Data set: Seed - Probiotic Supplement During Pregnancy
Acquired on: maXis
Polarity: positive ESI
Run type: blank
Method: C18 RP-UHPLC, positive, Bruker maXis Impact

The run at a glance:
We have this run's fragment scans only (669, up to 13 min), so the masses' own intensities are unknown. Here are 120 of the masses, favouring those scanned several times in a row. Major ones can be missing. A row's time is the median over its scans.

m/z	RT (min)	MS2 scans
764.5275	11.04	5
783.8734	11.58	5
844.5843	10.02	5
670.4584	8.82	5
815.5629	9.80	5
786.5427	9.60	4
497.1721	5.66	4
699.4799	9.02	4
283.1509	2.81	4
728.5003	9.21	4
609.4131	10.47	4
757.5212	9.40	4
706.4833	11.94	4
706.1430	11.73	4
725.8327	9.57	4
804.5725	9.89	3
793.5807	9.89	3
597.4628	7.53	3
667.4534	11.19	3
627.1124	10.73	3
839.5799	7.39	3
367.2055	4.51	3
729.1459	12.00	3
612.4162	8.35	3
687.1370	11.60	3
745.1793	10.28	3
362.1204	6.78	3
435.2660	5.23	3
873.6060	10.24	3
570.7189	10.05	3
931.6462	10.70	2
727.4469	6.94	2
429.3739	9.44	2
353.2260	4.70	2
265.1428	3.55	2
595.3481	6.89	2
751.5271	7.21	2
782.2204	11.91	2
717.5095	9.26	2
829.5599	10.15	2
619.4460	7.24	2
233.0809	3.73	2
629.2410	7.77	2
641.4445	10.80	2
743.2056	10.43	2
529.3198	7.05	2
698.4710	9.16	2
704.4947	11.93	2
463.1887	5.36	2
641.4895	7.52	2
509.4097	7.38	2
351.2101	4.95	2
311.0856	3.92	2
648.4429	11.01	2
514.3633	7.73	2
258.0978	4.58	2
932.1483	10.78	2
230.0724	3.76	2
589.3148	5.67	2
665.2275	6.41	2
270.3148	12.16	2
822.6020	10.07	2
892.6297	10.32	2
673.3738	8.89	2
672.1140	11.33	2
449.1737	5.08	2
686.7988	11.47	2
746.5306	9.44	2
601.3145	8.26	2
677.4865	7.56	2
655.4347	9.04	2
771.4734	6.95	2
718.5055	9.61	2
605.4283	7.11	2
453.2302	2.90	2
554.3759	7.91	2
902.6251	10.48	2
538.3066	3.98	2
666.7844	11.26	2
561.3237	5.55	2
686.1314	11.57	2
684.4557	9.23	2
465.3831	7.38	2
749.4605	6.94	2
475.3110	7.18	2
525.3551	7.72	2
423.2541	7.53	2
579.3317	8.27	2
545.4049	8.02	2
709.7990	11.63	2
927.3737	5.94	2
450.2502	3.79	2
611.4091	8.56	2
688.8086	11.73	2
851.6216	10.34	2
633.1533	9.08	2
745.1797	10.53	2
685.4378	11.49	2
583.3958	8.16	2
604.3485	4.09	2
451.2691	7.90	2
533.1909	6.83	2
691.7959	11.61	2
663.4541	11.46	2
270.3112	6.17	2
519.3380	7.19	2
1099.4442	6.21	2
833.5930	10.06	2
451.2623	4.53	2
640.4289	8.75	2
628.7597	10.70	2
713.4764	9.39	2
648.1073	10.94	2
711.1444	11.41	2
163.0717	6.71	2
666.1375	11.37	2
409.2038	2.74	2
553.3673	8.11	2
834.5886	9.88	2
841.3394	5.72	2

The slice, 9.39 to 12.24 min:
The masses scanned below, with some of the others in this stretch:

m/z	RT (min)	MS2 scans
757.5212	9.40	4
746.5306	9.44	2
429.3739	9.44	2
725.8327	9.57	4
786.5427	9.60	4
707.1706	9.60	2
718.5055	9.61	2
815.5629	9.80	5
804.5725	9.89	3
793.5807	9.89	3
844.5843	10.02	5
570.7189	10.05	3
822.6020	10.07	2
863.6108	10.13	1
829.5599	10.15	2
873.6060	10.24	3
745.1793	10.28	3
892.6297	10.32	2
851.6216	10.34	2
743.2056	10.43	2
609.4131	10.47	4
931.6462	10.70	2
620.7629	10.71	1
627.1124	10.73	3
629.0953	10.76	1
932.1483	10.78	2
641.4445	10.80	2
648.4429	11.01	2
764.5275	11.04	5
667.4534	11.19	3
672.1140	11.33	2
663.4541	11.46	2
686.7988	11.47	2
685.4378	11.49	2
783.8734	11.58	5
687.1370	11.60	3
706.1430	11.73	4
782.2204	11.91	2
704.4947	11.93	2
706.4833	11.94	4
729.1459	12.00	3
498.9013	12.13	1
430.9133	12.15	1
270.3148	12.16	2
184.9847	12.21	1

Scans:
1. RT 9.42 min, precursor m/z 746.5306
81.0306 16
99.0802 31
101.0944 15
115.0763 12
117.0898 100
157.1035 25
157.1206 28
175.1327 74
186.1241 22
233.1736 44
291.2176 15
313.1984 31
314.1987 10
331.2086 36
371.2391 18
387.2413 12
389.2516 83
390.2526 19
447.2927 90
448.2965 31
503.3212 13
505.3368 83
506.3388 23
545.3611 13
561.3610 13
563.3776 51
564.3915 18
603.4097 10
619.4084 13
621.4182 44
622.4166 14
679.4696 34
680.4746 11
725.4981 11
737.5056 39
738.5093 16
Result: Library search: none. Ranked ion formulas (unconfirmed): C40H77NO9P+ 0.22.

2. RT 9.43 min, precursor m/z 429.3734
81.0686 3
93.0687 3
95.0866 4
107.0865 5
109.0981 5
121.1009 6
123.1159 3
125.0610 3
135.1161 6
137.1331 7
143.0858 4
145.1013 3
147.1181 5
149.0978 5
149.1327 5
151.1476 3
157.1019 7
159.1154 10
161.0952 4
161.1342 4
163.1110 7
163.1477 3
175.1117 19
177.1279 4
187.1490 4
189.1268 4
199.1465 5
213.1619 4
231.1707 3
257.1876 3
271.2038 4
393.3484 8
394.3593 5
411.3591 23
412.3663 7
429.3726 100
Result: Tentatively CCC(CCC(C)C1CCC2C3C(=O)C=C4CC(O)CCC4(C)C3CCC12C)C(C)C or a related isomer (C29H48O2, [M+H]+). Confidence 0.50.
Possible structures for C29H48O2 [M+H]+ (probability):
- 0.24 CCC(CCC(C)C1CCC2C3C(=O)C=C4CC(O)CCC4(C)C3CCC12C)C(C)C
- 0.10 6alpha-hydroxystigmast-4-en-3-one, CCC(CCC(C)C1CCC2C3CC(O)C4=CC(=O)CCC4(C)C3CCC12C)C(C)C
- 0.05 CCC(CCC(C)C1CCC2C3C(C=O)=C4CC(O)CCC4(C)C3CCC12C)C(C)C
- 0.61 something else
Assigned peaks:
- 81.0686 = C6H9+
- 93.0687 = C7H9+
- 95.0866 = C7H11+
- 107.0865 = C8H11+
- 121.1009 = C9H13+
- 123.1159 = C9H15+
- 125.0610 = C7H9O2+
- 135.1161 = C10H15+
- 137.1331 = C10H17+
- 143.0858 = C11H11+
- 145.1013 = C11H13+
- 147.1181 = C11H15+
- 149.0978 = C10H13O+
- 149.1327 = C11H17+
- 151.1476 = C11H19+
- 157.1019 = C12H13+
- 159.1154 = C12H15+
- 161.0952 = C11H13O+
- 161.1342 = C12H17+
- 163.1110 = C11H15O+
- 163.1477 = C12H19+
- 175.1117 = C12H15O+
- 177.1279 = C12H17O+
- 187.1490 = C14H19+
- 189.1268 = C13H17O+
- 199.1465 = C15H19+
- 213.1619 = C16H21+
- 257.1876 = C18H25O+ (loss of C11H24O)
- 271.2038 = C19H27O+ (loss of C10H22O)
- 393.3484 = C29H45+ (loss of 2 H2O)
- 411.3591 = C29H47O+ (loss of H2O)
- 429.3726 = precursor

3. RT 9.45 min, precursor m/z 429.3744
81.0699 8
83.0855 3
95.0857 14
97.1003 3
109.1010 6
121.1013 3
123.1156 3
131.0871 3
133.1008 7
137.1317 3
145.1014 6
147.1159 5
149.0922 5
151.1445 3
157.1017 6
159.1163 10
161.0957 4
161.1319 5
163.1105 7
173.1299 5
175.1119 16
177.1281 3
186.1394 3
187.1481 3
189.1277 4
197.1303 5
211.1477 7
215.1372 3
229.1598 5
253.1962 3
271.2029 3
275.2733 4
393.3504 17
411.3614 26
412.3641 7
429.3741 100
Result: Tentatively CCC(CCC(C)C1CCC2C3C(=O)C=C4CC(O)CCC4(C)C3CCC12C)C(C)C or a related isomer (C29H48O2, [M+H]+). Confidence 0.50. Likely class: Steroids and steroid derivatives.
Possible structures for C29H48O2 [M+H]+ (probability):
- 0.24 CCC(CCC(C)C1CCC2C3C(=O)C=C4CC(O)CCC4(C)C3CCC12C)C(C)C
- 0.10 6alpha-hydroxystigmast-4-en-3-one, CCC(CCC(C)C1CCC2C3CC(O)C4=CC(=O)CCC4(C)C3CCC12C)C(C)C
- 0.05 CCC(CCC(C)C1CCC2C3C(C=O)=C4CC(O)CCC4(C)C3CCC12C)C(C)C
- 0.61 something else
Assigned peaks:
- 81.0699 = C6H9+
- 83.0855 = C6H11+
- 95.0857 = C7H11+
- 97.1003 = C7H13+
- 109.1010 = C8H13+
- 121.1013 = C9H13+
- 123.1156 = C9H15+
- 131.0871 = C10H11+
- 133.1008 = C10H13+
- 137.1317 = C10H17+
- 145.1014 = C11H13+
- 147.1159 = C11H15+
- 157.1017 = C12H13+
- 159.1163 = C12H15+
- 161.0957 = C11H13O+
- 161.1319 = C12H17+
- 163.1105 = C11H15O+
- 175.1119 = C12H15O+
- 177.1281 = C12H17O+
- 187.1481 = C14H19+
- 189.1277 = C13H17O+
- 211.1477 = C16H19+
- 229.1598 = C16H21O+
- 271.2029 = C19H27O+ (loss of C10H22O)
- 275.2733 = C20H35+ (loss of C9H14O2)
- 393.3504 = C29H45+ (loss of 2 H2O)
- 411.3614 = C29H47O+ (loss of H2O)
- 429.3741 = precursor

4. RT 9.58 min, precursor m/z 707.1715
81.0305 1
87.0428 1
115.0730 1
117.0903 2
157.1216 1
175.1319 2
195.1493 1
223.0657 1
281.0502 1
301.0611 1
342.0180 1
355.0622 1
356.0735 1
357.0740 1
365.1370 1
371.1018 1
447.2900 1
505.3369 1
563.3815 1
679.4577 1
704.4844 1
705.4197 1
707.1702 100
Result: Reads as siloxane background ion. A better scan would help confirm this. Confidence 0.93.

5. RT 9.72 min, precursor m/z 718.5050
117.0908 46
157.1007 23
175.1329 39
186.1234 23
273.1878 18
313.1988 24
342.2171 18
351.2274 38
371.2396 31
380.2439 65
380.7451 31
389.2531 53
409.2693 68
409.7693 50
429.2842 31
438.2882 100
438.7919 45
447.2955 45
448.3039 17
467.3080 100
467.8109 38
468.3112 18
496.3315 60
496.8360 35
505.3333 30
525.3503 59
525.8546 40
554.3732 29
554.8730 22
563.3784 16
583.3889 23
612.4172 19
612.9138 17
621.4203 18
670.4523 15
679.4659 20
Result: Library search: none. Ranked ion formulas (unconfirmed): C38H73NO9P+ 0.14.

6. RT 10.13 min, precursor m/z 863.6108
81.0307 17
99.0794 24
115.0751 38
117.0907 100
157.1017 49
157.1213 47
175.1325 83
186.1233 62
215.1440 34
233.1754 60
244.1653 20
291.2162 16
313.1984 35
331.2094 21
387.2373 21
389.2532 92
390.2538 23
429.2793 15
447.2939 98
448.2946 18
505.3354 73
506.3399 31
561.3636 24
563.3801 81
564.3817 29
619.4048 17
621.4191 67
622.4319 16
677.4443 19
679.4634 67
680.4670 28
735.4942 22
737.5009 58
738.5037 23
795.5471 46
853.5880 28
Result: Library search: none. Formula: undetermined. Losses from the precursor: C5H8 to 795.5471.

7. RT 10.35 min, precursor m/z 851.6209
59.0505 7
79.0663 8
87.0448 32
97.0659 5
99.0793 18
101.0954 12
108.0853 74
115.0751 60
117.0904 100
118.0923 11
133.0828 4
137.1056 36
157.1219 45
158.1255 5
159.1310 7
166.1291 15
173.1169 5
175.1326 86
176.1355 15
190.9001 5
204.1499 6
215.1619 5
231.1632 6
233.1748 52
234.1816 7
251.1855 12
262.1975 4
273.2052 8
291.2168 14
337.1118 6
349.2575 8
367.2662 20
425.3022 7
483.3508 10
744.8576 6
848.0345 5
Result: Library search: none. Formula: undetermined. Fragments with one fitting formula: 87.0448 C4H7O2+, 59.0505 C3H7O+.

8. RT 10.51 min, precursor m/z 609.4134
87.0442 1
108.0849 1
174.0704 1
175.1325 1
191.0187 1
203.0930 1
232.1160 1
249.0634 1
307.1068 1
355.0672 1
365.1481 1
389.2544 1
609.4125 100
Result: Reads as siloxane background ion. A better scan would help confirm this. Confidence 0.93.

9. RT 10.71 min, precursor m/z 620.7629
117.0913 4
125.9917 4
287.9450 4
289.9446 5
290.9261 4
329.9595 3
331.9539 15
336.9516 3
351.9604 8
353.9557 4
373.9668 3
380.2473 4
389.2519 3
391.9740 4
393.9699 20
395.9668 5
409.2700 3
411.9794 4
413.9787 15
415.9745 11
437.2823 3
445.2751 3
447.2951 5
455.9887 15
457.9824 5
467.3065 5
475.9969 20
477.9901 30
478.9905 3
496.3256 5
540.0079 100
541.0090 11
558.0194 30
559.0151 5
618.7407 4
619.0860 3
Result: Reads as inorganic or metal-containing ion. Confidence 0.80.

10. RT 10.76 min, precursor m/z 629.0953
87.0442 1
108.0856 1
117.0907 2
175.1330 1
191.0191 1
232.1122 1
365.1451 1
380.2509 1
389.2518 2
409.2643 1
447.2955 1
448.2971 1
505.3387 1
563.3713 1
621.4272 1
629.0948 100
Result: Reads as siloxane background ion. A better scan would help confirm this. Confidence 0.93.

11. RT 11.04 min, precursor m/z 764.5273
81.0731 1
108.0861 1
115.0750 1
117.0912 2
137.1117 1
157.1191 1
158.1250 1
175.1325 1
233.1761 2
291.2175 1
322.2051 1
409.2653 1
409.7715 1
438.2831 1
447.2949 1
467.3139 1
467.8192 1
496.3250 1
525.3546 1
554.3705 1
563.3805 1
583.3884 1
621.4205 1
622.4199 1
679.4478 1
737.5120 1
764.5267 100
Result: Ion formula probably C43H75NO8P+.
Assigned peaks:
- 115.0750 = C6H11O2+
- 117.0912 = C6H13O2+
- 175.1325 = C9H19O3+
- 233.1761 = C12H25O4+
- 291.2175 = C15H31O5+
- 622.4199 = C35H61NO6P+ (loss of C8H14O2)
- 679.4478 = C42H64O5P+
- 737.5120 = C42H74O8P+ (loss of HCN)
- 764.5267 = precursor

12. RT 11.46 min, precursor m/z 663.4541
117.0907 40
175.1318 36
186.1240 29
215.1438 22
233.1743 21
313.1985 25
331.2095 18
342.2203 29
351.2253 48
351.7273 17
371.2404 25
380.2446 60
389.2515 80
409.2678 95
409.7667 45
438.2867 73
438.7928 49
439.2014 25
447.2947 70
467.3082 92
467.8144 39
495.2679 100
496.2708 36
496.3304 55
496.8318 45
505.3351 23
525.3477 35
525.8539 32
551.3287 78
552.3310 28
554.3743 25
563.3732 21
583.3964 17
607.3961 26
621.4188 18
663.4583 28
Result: Tentatively Tris(2,4-di-tert-butylphenyl)phosphate, CC(C)(C)c1ccc(OP(=O)(Oc2ccc(C(C)(C)C)cc2C(C)(C)C)Oc2ccc(C(C)(C)C)cc2C(C)(C)C)c(C(C)(C)C)c1 or a related isomer (C42H63O4P, [M+H]+). A better scan would help confirm this. Confidence 0.69.
Possible structures for C42H63O4P [M+H]+ (probability):
- 0.43 Tris(2,4-di-tert-butylphenyl)phosphate, CC(C)(C)c1ccc(OP(=O)(Oc2ccc(C(C)(C)C)cc2C(C)(C)C)Oc2ccc(C(C)(C)C)cc2C(C)(C)C)c(C(C)(C)C)c1
- 0.57 something else
Assigned peaks:
- 215.1438 = C15H19O+
- 313.1985 = C24H25+
- 331.2095 = C24H27O+
- 371.2404 = C27H31O+
- 439.2014 = C26H32O4P+
- 495.2679 = C30H40O4P+ (loss of C12H24)
- 525.3477 = C33H50O3P+ (loss of C9H14O)
- 551.3287 = C34H48O4P+ (loss of C8H16)
- 583.3964 = C36H56O4P+ (loss of C6H8)
- 607.3961 = C38H56O4P+ (loss of C4H8)
- 663.4583 = precursor

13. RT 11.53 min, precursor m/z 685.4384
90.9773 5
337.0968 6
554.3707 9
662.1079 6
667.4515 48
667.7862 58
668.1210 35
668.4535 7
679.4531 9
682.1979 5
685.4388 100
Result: Appears at about the same time as scan 12, and together they fit one molecule, C42H63O4P, as [M+H]+ there and [M+Na]+ here. That would make the ion C42H63NaO4P+.

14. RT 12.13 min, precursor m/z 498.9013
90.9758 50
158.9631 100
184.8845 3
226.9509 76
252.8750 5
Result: Reads as salt cluster ion. Confidence 0.96.

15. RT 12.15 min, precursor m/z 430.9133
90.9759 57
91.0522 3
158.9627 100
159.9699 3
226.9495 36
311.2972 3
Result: Reads as salt cluster ion. Confidence 0.80.

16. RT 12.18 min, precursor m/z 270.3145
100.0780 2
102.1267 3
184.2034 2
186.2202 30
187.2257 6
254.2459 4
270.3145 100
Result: The ion is C18H40N+. Confidence 0.97. Likely class: Organonitrogen compounds. A better scan would help confirm this.
Assigned peaks:
- 102.1267 = C6H16N+ (loss of C12H24)
- 186.2202 = C12H28N+ (loss of C6H12)
- 270.3145 = precursor

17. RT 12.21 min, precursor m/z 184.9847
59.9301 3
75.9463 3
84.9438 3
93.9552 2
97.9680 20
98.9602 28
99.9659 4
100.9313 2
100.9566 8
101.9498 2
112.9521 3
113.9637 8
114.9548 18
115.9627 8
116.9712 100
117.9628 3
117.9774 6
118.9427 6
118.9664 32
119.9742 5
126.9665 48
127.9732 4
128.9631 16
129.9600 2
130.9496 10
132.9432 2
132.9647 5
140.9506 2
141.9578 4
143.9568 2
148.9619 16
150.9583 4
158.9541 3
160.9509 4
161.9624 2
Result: Reads as inorganic or metal-containing ion. Confidence 0.80.

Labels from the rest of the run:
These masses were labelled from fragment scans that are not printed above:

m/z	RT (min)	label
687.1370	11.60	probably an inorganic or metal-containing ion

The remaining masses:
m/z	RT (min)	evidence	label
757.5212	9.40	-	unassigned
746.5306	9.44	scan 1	unassigned
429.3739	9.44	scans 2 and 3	tentatively CCC(CCC(C)C1CCC2C3C(=O)C=C4CC(O)CCC4(C)C3CCC12C)C(C)C or an isomer, C29H48O2 [M+H]+
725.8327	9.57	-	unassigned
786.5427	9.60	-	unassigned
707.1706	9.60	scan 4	probably a siloxane background ion
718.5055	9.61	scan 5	unassigned
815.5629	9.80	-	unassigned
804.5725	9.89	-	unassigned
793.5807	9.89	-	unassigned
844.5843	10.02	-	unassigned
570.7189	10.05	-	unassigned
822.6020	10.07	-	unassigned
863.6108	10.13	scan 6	unassigned
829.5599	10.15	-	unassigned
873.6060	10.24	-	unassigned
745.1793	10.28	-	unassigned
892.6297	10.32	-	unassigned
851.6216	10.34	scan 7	unassigned
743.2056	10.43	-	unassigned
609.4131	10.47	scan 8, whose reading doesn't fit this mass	unassigned
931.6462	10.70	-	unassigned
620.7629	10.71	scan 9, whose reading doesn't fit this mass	unassigned
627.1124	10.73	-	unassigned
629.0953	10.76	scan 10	probably a siloxane background ion
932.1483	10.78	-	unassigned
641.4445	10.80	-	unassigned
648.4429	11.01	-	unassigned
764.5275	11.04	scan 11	tentatively C43H75NO8P+
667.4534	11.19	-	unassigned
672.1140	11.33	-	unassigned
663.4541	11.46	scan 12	tentatively Tris(2,4-di-tert-butylphenyl)phosphate or an isomer, C42H63O4P [M+H]+, usually a lab contaminant
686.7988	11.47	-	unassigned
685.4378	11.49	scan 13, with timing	probably [M+Na]+ of the molecule that gives 663.4541 (tentatively Tris(2,4-di-tert-butylphenyl)phosphate or an isomer), usually a lab contaminant
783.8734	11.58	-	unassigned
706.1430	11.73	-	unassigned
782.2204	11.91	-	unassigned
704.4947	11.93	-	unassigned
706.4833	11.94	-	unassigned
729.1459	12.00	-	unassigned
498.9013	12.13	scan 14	probably a salt cluster ion
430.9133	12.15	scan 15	probably a salt cluster ion
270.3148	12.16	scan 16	probably C18H40N+
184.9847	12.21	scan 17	probably an inorganic or metal-containing ion

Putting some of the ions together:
- At 11.46 min, 2 masses probably come from one molecule, tentatively Tris(2,4-di-tert-butylphenyl)phosphate or an isomer (C42H63O4P), usually a lab contaminant: 663.4541 [M+H]+ and 685.4378 [M+Na]+.